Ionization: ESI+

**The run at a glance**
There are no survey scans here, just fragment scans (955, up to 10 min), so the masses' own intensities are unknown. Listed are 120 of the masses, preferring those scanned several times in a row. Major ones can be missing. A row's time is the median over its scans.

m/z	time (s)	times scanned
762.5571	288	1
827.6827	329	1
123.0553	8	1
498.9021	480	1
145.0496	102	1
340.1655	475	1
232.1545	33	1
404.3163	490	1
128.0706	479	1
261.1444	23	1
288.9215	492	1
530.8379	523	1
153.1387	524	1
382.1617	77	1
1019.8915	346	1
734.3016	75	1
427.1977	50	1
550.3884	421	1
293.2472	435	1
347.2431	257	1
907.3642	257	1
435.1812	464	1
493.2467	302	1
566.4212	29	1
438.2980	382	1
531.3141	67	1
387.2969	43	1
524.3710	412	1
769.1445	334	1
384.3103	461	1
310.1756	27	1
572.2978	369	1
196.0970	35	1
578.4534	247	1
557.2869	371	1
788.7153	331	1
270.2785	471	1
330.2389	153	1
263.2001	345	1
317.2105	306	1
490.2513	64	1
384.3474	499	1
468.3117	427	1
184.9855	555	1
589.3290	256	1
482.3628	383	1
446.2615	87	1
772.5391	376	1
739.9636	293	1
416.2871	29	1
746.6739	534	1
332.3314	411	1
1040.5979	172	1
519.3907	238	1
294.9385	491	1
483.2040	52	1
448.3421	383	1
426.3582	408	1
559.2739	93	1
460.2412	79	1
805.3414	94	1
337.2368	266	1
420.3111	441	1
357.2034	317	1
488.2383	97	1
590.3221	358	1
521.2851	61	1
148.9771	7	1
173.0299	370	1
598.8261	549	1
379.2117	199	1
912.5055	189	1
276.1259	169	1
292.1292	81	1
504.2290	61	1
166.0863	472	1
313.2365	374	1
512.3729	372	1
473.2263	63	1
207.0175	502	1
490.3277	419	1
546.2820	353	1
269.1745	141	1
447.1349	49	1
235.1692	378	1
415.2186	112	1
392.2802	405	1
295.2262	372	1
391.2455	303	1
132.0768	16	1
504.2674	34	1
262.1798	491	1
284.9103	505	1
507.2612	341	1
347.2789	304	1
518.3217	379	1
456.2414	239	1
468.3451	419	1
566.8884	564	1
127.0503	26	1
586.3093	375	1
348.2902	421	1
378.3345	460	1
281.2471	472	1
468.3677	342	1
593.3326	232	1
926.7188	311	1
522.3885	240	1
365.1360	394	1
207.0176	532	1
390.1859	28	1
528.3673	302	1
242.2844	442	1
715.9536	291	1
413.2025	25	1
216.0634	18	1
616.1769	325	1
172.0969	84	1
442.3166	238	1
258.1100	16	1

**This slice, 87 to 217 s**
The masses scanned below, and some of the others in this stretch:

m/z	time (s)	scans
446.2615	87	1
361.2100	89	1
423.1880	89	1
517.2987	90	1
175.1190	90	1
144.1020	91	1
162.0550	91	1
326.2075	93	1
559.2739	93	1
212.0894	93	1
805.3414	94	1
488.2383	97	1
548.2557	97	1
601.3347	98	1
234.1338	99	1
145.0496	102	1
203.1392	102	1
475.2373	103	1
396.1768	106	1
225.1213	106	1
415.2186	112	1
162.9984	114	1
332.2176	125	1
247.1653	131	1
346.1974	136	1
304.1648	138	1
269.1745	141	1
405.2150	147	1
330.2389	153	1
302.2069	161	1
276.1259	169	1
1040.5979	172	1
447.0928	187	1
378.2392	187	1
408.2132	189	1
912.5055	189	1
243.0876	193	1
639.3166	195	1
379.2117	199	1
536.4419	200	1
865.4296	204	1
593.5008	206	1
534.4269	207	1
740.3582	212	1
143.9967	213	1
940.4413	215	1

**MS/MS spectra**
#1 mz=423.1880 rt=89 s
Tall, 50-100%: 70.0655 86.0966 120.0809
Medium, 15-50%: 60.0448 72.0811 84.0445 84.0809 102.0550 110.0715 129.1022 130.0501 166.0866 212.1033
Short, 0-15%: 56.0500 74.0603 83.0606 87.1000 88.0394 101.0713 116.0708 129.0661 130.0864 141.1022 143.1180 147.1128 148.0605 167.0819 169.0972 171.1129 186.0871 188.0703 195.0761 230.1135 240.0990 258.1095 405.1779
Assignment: Ion C19H27N4O7+, likely [M+H]+ of C19H26N4O7; structure open. (p = 0.96).
Chance of each structure for C19H26N4O7 [M+H]+:
  0.07 Glu-Phe-Gln, NC(=O)CCC(NC(=O)C(Cc1ccccc1)NC(=O)C(N)CCC(=O)O)C(=O)O
  0.06 Phe-Glu-Gln, NC(=O)CCC(NC(=O)C(CCC(=O)O)NC(=O)C(N)Cc1ccccc1)C(=O)O
  0.87 something else
Annotated peaks:
  m/z 405.1779 C19H25N4O6+ loss of H2O
  m/z 258.1095 C10H16N3O5+ loss of C9H11NO2
  m/z 240.0990 C10H14N3O4+ loss of C9H13NO3
  m/z 230.1135 C9H16N3O4+ loss of C10H11NO3
  m/z 212.1033 C9H14N3O3+
  m/z 195.0761 C9H11N2O3+
  m/z 188.0703 C11H10NO2+
  m/z 186.0871 C7H12N3O3+
  m/z 171.1129 C8H15N2O2+
  m/z 169.0972 C8H13N2O2+
  m/z 166.0866 C9H12NO2+
  m/z 148.0605 C5H10NO4+
  m/z 147.1128 C6H15N2O2+
  m/z 143.1180 C7H15N2O+
  m/z 141.1022 C7H13N2O+
  m/z 130.0864 C6H12NO2+
  m/z 130.0501 C5H8NO3+
  m/z 129.1022 C6H13N2O+
  m/z 129.0661 C5H9N2O2+
  m/z 120.0809 C8H10N+
  m/z 116.0708 C5H10NO2+
  m/z 110.0715 C5H8N3+
  m/z 102.0550 C4H8NO2+
  m/z 101.0713 C4H9N2O+
  m/z 88.0394 C3H6NO2+
  m/z 86.0966 C5H12N+
  m/z 84.0809 C5H10N+
  m/z 84.0445 C4H6NO+
  m/z 83.0606 C4H7N2+
  m/z 74.0603 C3H8NO+
  m/z 72.0811 C4H10N+
  m/z 70.0655 C4H8N+
  m/z 60.0448 C2H6NO+
  m/z 56.0500 C3H6N+

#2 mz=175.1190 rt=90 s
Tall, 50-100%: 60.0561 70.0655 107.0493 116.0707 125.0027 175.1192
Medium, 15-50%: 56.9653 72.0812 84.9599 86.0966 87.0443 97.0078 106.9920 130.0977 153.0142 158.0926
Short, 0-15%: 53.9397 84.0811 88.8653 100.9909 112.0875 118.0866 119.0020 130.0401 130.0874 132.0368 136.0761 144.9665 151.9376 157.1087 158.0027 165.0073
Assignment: [M+H]+ of C6H14N4O2; a weak lead is Arginine, NC(N)=NCCCC(N)C(=O)O or something close to it. (p = 0.63). Likely class: Carboxylic acids and derivatives.
Chance of each structure for C6H14N4O2 [M+H]+:
  0.45 Arginine, NC(N)=NCCCC(N)C(=O)O
  0.55 something else
Annotated peaks:
  m/z 175.1192 C6H15N4O2+ (precursor)
  m/z 158.0926 C6H12N3O2+ loss of NH3
  m/z 157.1087 C6H13N4O+ loss of H2O
  m/z 130.0977 C5H12N3O+ loss of CH3NO
  m/z 116.0707 C5H10NO2+ loss of CH5N3
  m/z 87.0443 C4H7O2+ loss of C2H8N4
  m/z 86.0966 C5H12N+ loss of CH3N3O2
  m/z 84.0811 C5H10N+ loss of CH5N3O2
  m/z 72.0812 C4H10N+ loss of C2H5N3O2
  m/z 70.0655 C4H8N+ loss of C2H7N3O2

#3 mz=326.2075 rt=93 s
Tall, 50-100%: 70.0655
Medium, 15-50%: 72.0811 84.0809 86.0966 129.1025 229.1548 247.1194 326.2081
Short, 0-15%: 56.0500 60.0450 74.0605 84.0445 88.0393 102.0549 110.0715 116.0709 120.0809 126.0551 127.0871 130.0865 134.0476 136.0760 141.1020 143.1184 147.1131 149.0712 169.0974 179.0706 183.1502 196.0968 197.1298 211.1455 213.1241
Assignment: Ion C16H28N3O4+, likely [M+H]+ of C16H27N3O4; structure open. (p = 0.88).
Chance of each structure for C16H27N3O4 [M+H]+:
  0.39 Pro-Ile-Pro, CCC(C)C(NC(=O)C1CCCN1)C(=O)N1CCCC1C(=O)O
  0.07 Pro-Leu-Pro, CC(C)CC(NC(=O)C1CCCN1)C(=O)N1CCCC1C(=O)O
  0.04 Ile-Pro-Pro, CCC(C)C(N)C(=O)N1CCCC1C(=O)N1CCCC1C(=O)O
  0.50 something else
Annotated peaks:
  m/z 326.2081 C16H28N3O4+ (precursor)
  m/z 247.1194 C14H17NO3+•
  m/z 229.1548 C11H21N2O3+ loss of C5H7NO
  m/z 213.1241 C10H17N2O3+ loss of C6H11NO
  m/z 149.0712 C8H9N2O+ loss of C8H19NO3
  m/z 147.1131 C6H15N2O2+ loss of C10H13NO2
  m/z 143.1184 C7H15N2O+ loss of C9H13NO3
  m/z 136.0760 C8H10NO+ loss of C8H18N2O3
  m/z 130.0865 C6H12NO2+ loss of C10H16N2O2
  m/z 129.1025 C6H13N2O+ loss of C10H15NO3
  m/z 126.0551 C6H8NO2+
  m/z 120.0809 C8H10N+
  m/z 116.0709 C5H10NO2+
  m/z 110.0715 C5H8N3+
  m/z 86.0966 C5H12N+
  m/z 84.0809 C5H10N+
  m/z 84.0445 C4H6NO+
  m/z 72.0811 C4H10N+
  m/z 70.0655 C4H8N+
  m/z 60.0450 C2H6NO+

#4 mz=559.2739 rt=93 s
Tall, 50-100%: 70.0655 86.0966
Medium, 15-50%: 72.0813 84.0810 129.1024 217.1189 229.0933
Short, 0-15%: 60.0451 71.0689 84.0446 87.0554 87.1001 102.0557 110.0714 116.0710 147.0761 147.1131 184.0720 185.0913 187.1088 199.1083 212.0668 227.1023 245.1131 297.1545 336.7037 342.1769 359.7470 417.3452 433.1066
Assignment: Tentative composition C23H39N6O10+. (p = 0.68).
Annotated peaks:
  m/z 297.1545 C12H25O8+
  m/z 245.1131 C10H17N2O5+
  m/z 229.0933 C8H13N4O4+
  m/z 227.1023 C10H15N2O4+
  m/z 212.0668 C8H10N3O4+
  m/z 199.1083 C9H15N2O3+
  m/z 187.1088 C8H15N2O3+
  m/z 184.0720 C7H10N3O3+
  m/z 147.1131 C6H15N2O2+
  m/z 147.0761 C5H11N2O3+
  m/z 129.1024 C6H13N2O+
  m/z 116.0710 C5H10NO2+
  m/z 110.0714 C5H8N3+
  m/z 102.0557 C4H8NO2+
  m/z 87.0554 C3H7N2O+
  m/z 86.0966 C5H12N+
  m/z 84.0810 C5H10N+
  m/z 84.0446 C4H6NO+
  m/z 72.0813 C4H10N+
  m/z 70.0655 C4H8N+

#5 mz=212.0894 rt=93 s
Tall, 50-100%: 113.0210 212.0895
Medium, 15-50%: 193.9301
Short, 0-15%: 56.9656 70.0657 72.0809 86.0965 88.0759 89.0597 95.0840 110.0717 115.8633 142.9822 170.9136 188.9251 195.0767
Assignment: Ion C8H15NNaO4+, likely [M+Na]+ of C8H15NO4; structure open. (p = 0.80). Likely class: Carboxylic acids and derivatives.
Chance of each structure for C8H15NO4 [M+Na]+:
  0.18 N-Lactoyl-valine (N-Lac-Val), CC(O)C(=O)NC(C(=O)O)C(C)C
  0.82 something else
Annotated peaks:
  m/z 212.0895 C8H15NNaO4+ (precursor)
  m/z 113.0210 C3H6NaO3+ loss of C5H9NO
  m/z 89.0597 C4H9O2+ loss of C4H6NNaO2
  m/z 88.0759 C4H10NO+ loss of C4H5NaO3
  m/z 86.0965 C5H12N+ loss of C3H3NaO4
  m/z 72.0809 C4H10N+ loss of C4H5NaO4
  m/z 70.0657 C4H8N+ loss of C4H7NaO4

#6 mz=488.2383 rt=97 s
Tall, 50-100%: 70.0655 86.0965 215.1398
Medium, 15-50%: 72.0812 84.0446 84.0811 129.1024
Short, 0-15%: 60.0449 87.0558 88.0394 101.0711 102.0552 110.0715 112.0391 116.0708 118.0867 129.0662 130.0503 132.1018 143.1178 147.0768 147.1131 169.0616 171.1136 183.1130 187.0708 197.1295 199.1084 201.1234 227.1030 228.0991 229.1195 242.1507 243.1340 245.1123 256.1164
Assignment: Tentative composition C20H34N5O9+. (p = 0.78).
Annotated peaks:
  m/z 245.1123 C8H15N5O4+•
  m/z 243.1340 C11H19N2O4+
  m/z 242.1507 C11H20N3O3+
  m/z 229.1195 C10H17N2O4+
  m/z 215.1398 C10H19N2O3+
  m/z 201.1234 C9H17N2O3+
  m/z 199.1084 C9H15N2O3+
  m/z 183.1130 C9H15N2O2+
  m/z 171.1136 C8H15N2O2+
  m/z 169.0616 C7H9N2O3+
  m/z 147.1131 C6H15N2O2+
  m/z 132.1018 C6H14NO2+
  m/z 130.0503 C5H8NO3+
  m/z 129.1024 C6H13N2O+
  m/z 116.0708 C5H10NO2+
  m/z 110.0715 C5H8N3+
  m/z 102.0552 C4H8NO2+
  m/z 101.0711 C4H9N2O+
  m/z 88.0394 C3H6NO2+
  m/z 86.0965 C5H12N+
  m/z 84.0811 C5H10N+
  m/z 84.0446 C4H6NO+
  m/z 72.0812 C4H10N+
  m/z 70.0655 C4H8N+
  m/z 60.0449 C2H6NO+

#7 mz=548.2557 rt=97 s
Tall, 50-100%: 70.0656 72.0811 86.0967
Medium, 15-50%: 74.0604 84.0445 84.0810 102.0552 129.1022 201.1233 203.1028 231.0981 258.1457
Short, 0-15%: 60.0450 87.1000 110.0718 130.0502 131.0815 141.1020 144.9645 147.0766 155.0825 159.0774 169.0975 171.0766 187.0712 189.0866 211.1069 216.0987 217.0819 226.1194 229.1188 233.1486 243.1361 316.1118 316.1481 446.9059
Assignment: Tentative formulas, best first: C22H38N5O11+, score 0.15. Small ions: 171.0766 C7H11N2O3+, 169.0975 C8H13N2O2+, 147.0766 C5H11N2O3+, 131.0815 C5H11N2O2+, 130.0502 C5H8NO3+, 129.1022 C6H13N2O+, 102.0552 C4H8NO2+, 86.0967 C5H12N+, 84.0810 C5H10N+, 84.0445 C4H6NO+, 74.0604 C3H8NO+, 72.0811 C4H10N+, 70.0656 C4H8N+, 60.0450 C2H6NO+. Commonly read as 86.0967 (leucine or isoleucine immonium), 84.0810 (lysine or pipecolate immonium), 84.0445 (glutamate or glutamine fragment), though other structures fit.

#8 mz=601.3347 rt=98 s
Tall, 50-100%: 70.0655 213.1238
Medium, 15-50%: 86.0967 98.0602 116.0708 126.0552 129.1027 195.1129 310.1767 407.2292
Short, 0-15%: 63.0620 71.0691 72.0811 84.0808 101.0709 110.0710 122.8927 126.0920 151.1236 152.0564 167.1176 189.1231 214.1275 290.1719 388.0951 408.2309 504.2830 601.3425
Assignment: Likely O=C(O)C1CCCN1C(=O)C1CCCN1C(=O)C1CCCN1C(=O)C1CCCN1C(=O)C1CCCN1C(=O)C1CCCN1 or a close isomer (C30H44N6O7, [M+H]+). (p = 0.74).
Annotated peaks:
  m/z 504.2830 C25H38N5O6+ loss of C5H7NO
  m/z 407.2292 C20H31N4O5+ loss of C10H14N2O2
  m/z 310.1767 C15H24N3O4+
  m/z 290.1719 C12H24N3O5+
  m/z 213.1238 C10H17N2O3+
  m/z 195.1129 C10H15N2O2+
  m/z 189.1231 C8H17N2O3+
  m/z 167.1176 C9H15N2O+
  m/z 129.1027 C6H13N2O+
  m/z 126.0920 C7H12NO+
  m/z 126.0552 C6H8NO2+
  m/z 116.0708 C5H10NO2+
  m/z 101.0709 C4H9N2O+
  m/z 98.0602 C5H8NO+
  m/z 86.0967 C5H12N+
  m/z 72.0811 C4H10N+
  m/z 70.0655 C4H8N+

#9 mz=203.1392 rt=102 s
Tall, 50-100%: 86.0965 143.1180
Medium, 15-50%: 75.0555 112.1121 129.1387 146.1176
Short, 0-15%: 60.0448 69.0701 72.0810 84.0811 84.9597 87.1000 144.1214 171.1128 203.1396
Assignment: [M+H]+ of C9H18N2O3; a weak lead is methyl (2S)-2-[(2-aminoacetyl)amino]-4-methylpentanoate, COC(=O)C(CC(C)C)NC(=O)CN or something close to it. (p = 0.63). Likely class: Carboxylic acids and derivatives.
Annotated peaks:
  m/z 203.1396 C9H19N2O3+ (precursor)
  m/z 146.1176 C7H16NO2+ loss of C2H3NO
  m/z 143.1180 C7H15N2O+ loss of C2H4O2
  m/z 129.1387 C7H17N2+ loss of C2H2O3
  m/z 112.1121 C7H14N+ loss of C2H5NO3
  m/z 86.0965 C5H12N+ loss of C4H7NO3
  m/z 75.0555 C2H7N2O+ loss of C7H12O2
  m/z 69.0701 C5H9+ loss of C4H10N2O3
  m/z 60.0448 C2H6NO+ loss of C7H13NO2

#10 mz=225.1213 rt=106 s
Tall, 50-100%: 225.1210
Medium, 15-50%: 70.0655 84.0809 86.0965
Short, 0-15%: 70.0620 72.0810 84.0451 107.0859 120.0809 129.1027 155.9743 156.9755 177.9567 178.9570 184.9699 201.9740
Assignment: Comes out with scan 9, and the two masses fit one molecule, C9H18N2O3, as [M+H]+ there and [M+Na]+ here. That would make the ion C9H18N2NaO3+.
Annotated peaks:
  m/z 225.1210 C9H18N2NaO3+ (precursor)
  m/z 129.1027 C6H13N2O+ loss of C3H5NaO2
  m/z 120.0809 C8H10N+
  m/z 107.0859 C8H11+
  m/z 86.0965 C5H12N+ loss of C4H6NNaO3
  m/z 84.0809 C5H10N+ loss of C4H8NNaO3
  m/z 84.0451 C4H6NO+ loss of C5H12NNaO2
  m/z 72.0810 C4H10N+ loss of C5H8NNaO3
  m/z 70.0655 C4H8N+ loss of C5H10NNaO3

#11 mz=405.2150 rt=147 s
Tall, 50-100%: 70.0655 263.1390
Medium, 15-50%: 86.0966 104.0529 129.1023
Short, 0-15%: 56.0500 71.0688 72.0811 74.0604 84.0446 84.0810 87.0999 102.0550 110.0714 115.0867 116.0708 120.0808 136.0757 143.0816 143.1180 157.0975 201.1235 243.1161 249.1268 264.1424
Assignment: Small ions: 129.1023 C6H13N2O+, 115.0867 C5H11N2O+, 86.0966 C5H12N+, 84.0810 C5H10N+, 72.0811 C4H10N+, 70.0655 C4H8N+, 56.0500 C3H6N+. Commonly read as 86.0966 (leucine or isoleucine immonium), 70.0655 (proline immonium), though other structures fit.

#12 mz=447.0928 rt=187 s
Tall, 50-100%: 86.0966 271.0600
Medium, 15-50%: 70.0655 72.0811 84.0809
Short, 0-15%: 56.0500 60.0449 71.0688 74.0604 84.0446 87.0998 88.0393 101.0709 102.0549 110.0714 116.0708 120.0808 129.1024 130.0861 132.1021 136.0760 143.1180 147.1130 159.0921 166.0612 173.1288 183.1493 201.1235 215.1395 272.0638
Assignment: Losses from the precursor: C6H8O6 to 271.0600. Small ions: 159.0921 C10H11N2+, 129.1024 C6H13N2O+, 120.0808 C8H10N+, 110.0714 C5H8N3+, 86.0966 C5H12N+, 84.0809 C5H10N+, 84.0446 C4H6NO+, 72.0811 C4H10N+, 70.0655 C4H8N+, 60.0449 C2H6NO+. Commonly read as 86.0966 (leucine or isoleucine immonium), 84.0809 (lysine or pipecolate immonium), 70.0655 (proline immonium), though other structures fit.

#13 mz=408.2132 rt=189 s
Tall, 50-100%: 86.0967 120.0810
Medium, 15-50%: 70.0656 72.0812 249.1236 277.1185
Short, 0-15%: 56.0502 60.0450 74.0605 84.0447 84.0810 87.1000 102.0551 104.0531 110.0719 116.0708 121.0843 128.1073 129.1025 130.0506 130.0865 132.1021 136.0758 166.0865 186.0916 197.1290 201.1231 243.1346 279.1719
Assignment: Ion C20H30N3O6+, likely [M+H]+ of C20H29N3O6; structure open. (p = 0.96). Likely class: Polypeptides.
Chance of each structure for C20H29N3O6 [M+H]+:
  0.10 Glu-Phe-Ile, CCC(C)C(NC(=O)C(Cc1ccccc1)NC(=O)C(N)CCC(=O)O)C(=O)O
  0.07 Glu-Ile-Phe, CCC(C)C(NC(=O)C(N)CCC(=O)O)C(=O)NC(Cc1ccccc1)C(=O)O
  0.83 something else
Annotated peaks:
  m/z 277.1185 C14H17N2O4+ loss of C6H13NO2
  m/z 249.1236 C13H17N2O3+ loss of C7H13NO3
  m/z 243.1346 C11H19N2O4+ loss of C9H11NO2
  m/z 201.1231 C9H17N2O3+
  m/z 197.1290 C10H17N2O2+
  m/z 186.0916 C12H12NO+
  m/z 136.0758 C8H10NO+
  m/z 132.1021 C6H14NO2+
  m/z 129.1025 C6H13N2O+
  m/z 120.0810 C8H10N+
  m/z 110.0719 C5H8N3+
  m/z 102.0551 C4H8NO2+
  m/z 86.0967 C5H12N+
  m/z 84.0810 C5H10N+
  m/z 84.0447 C4H6NO+
  m/z 72.0812 C4H10N+
  m/z 70.0656 C4H8N+
  m/z 56.0502 C3H6N+

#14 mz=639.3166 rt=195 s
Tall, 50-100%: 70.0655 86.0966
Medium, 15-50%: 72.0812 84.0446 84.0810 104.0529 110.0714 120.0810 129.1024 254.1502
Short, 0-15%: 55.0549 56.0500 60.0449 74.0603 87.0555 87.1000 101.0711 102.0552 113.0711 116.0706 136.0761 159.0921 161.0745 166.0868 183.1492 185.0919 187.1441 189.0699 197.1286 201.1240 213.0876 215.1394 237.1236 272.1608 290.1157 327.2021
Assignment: Ion C29H47N6O8S+, likely [M+H]+ of C29H46N6O8S; structure open. (p = 0.74).
Annotated peaks:
  m/z 272.1608 C12H22N3O4+
  m/z 254.1502 C12H20N3O3+
  m/z 237.1236 C12H17N2O3+
  m/z 215.1394 C10H19N2O3+
  m/z 201.1240 C9H17N2O3+
  m/z 197.1286 C10H17N2O2+
  m/z 187.1441 C9H19N2O2+
  m/z 185.0919 C8H13N2O3+
  m/z 183.1492 C10H19N2O+
  m/z 166.0868 C9H12NO2+
  m/z 161.0745 C6H13N2OS+
  m/z 159.0921 C10H11N2+
  m/z 136.0761 C8H10NO+
  m/z 129.1024 C6H13N2O+
  m/z 120.0810 C8H10N+
  m/z 116.0706 C5H10NO2+
  m/z 113.0711 C5H9N2O+
  m/z 110.0714 C5H8N3+
  m/z 104.0529 C4H10NS+
  m/z 102.0552 C4H8NO2+
  m/z 101.0711 C4H9N2O+
  m/z 87.0555 C3H7N2O+
  m/z 86.0966 C5H12N+
  m/z 84.0810 C5H10N+
  m/z 84.0446 C4H6NO+
  m/z 74.0603 C3H8NO+
  m/z 72.0812 C4H10N+
  m/z 70.0655 C4H8N+
  m/z 60.0449 C2H6NO+
  m/z 56.0500 C3H6N+
  m/z 55.0549 C4H7+

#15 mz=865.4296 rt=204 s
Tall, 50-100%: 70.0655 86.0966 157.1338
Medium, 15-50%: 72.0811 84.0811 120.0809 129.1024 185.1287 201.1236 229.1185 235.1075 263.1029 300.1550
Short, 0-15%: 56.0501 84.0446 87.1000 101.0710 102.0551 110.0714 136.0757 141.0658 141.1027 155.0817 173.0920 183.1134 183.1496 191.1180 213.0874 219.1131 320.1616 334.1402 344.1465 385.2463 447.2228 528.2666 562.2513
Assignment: Tentative composition C39H61N8O14+. (p = 0.55).
Annotated peaks:
  m/z 300.1550 C13H22N3O5+
  m/z 263.1029 C13H15N2O4+
  m/z 235.1075 C12H15N2O3+
  m/z 229.1185 C10H17N2O4+
  m/z 219.1131 C12H15N2O2+
  m/z 213.0874 C9H13N2O4+
  m/z 201.1236 C9H17N2O3+
  m/z 191.1180 C11H15N2O+
  m/z 185.1287 C9H17N2O2+
  m/z 183.1496 C10H19N2O+
  m/z 183.1134 C9H15N2O2+
  m/z 173.0920 C7H13N2O3+
  m/z 157.1338 C8H17N2O+
  m/z 155.0817 C7H11N2O2+
  m/z 136.0757 C8H10NO+
  m/z 129.1024 C6H13N2O+
  m/z 120.0809 C8H10N+
  m/z 110.0714 C5H8N3+
  m/z 101.0710 C4H9N2O+
  m/z 86.0966 C5H12N+
  m/z 84.0811 C5H10N+
  m/z 84.0446 C4H6NO+
  m/z 72.0811 C4H10N+
  m/z 70.0655 C4H8N+

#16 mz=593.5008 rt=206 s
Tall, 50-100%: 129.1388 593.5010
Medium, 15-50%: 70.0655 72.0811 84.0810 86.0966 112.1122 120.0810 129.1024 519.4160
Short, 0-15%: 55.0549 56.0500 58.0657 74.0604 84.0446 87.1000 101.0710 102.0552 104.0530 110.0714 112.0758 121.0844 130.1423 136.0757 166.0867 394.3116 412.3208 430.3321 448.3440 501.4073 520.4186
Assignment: Likely CC(CCC(=O)NCCCNCCCCNCCCN)C1CCC2C3C(O)CC4CC(O)CCC4(C)C3CC(O)C12C or a close isomer (C34H64N4O4, [M+H]+). (p = 0.83). Likely class: Steroids and steroid derivatives.
Chance of each structure for C34H64N4O4 [M+H]+:
  0.18 CC(CCC(=O)NCCCNCCCCNCCCN)C1CCC2C3C(O)CC4CC(O)CCC4(C)C3CC(O)C12C
  0.10 CC(CCC(=O)NCCCNCCCCNCCCN)C1C(O)CC2C3C(O)CC4CC(O)CCC4(C)C3CCC21C (in silico)
  0.06 CC(CCC(=O)NCCCNCCCCNCCCN)C1CCC2C3C(O)C(O)C4CC(O)CCC4(C)C3CCC12C (in silico)
  0.03 CC(CCC(=O)O)C1CCC2C3C(O)CC4CC(NCCCNCCCCNCCCN)CCC4(C)C3CC(O)C12C
  0.63 something else
Annotated peaks:
  m/z 593.5010 C34H65N4O4+ (precursor)
  m/z 519.4160 C31H55N2O4+ loss of C3H10N2
  m/z 501.4073 C31H53N2O3+
  m/z 448.3440 C27H46NO4+ loss of C7H19N3
  m/z 129.1388 C7H17N2+
  m/z 129.1024 C6H13N2O+
  m/z 120.0810 C8H10N+
  m/z 112.1122 C7H14N+
  m/z 110.0714 C5H8N3+
  m/z 86.0966 C5H12N+
  m/z 84.0810 C5H10N+
  m/z 84.0446 C4H6NO+
  m/z 72.0811 C4H10N+
  m/z 70.0655 C4H8N+

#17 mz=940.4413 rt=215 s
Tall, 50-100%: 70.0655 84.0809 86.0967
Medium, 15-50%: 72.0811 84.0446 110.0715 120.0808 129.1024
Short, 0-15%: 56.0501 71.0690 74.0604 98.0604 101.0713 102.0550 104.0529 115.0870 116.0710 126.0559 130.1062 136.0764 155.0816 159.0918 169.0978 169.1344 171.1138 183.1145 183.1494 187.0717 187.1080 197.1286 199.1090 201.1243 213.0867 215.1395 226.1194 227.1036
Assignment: Small ions: 136.0764 C8H10NO+, 129.1024 C6H13N2O+, 120.0808 C8H10N+, 110.0715 C5H8N3+, 102.0550 C4H8NO2+, 101.0713 C4H9N2O+, 86.0967 C5H12N+, 84.0809 C5H10N+, 84.0446 C4H6NO+, 72.0811 C4H10N+, 70.0655 C4H8N+, 56.0501 C3H6N+. Commonly read as 120.0808 (phenylalanine immonium), 110.0715 (histidine immonium), 86.0967 (leucine or isoleucine immonium), though other structures fit.

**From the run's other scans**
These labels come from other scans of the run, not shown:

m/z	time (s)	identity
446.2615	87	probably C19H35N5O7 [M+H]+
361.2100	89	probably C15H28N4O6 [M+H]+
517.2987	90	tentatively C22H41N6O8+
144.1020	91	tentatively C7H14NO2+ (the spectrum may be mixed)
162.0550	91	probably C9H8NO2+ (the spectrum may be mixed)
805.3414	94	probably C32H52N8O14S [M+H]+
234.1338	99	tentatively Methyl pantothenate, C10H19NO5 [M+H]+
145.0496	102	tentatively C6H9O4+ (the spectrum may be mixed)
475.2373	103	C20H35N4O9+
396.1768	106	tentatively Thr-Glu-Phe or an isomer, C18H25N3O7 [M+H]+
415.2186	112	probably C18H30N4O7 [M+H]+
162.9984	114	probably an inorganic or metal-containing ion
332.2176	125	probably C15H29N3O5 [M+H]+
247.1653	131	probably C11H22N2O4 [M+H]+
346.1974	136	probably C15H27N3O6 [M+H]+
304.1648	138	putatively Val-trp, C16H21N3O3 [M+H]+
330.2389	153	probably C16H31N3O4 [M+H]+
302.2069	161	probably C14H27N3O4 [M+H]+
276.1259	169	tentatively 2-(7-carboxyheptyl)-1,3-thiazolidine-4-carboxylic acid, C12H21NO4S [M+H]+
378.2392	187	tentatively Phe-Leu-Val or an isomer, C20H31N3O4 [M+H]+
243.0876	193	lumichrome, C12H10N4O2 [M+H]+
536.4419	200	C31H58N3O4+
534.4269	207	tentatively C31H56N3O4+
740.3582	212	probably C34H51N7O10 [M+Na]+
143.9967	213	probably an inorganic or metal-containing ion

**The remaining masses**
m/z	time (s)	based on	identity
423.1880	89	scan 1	probably C19H26N4O7 [M+H]+
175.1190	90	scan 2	tentatively Arginine or an isomer, C6H14N4O2 [M+H]+
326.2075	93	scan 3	probably C16H27N3O4 [M+H]+
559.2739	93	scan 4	tentatively C23H39N6O10+
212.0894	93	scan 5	probably C8H15NO4 [M+Na]+
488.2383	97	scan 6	tentatively C20H34N5O9+
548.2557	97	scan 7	unknown
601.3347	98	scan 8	likely O=C(O)C1CCCN1C(=O)C1CCCN1C(=O)C1CCCN1C(=O)C1CCCN1C(=O)C1CCCN1C(=O)C1CCCN1 or an isomer, C30H44N6O7 [M+H]+, usually a lab contaminant
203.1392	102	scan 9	tentatively methyl (2S)-2-[(2-aminoacetyl)amino]-4-methylpentanoate or an isomer, C9H18N2O3 [M+H]+
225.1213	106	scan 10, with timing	probably [M+Na]+ of the molecule that gives 203.1392 (C9H18N2O3)
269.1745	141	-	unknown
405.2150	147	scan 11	unknown
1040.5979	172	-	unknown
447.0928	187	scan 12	unknown
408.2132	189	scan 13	probably C20H29N3O6 [M+H]+
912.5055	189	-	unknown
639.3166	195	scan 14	probably C29H46N6O8S [M+H]+
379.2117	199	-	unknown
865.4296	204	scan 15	tentatively C39H61N8O14+
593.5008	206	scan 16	likely CC(CCC(=O)NCCCNCCCCNCCCN)C1CCC2C3C(O)CC4CC(O)CCC4(C)C3CC(O)C12C or an isomer, C34H64N4O4 [M+H]+
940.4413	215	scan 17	unknown

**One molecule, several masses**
- At 102 s, 2 masses probably come from one molecule, tentatively methyl (2S)-2-[(2-aminoacetyl)amino]-4-methylpentanoate or an isomer (C9H18N2O3): 203.1392 [M+H]+ and 225.1213 [M+Na]+.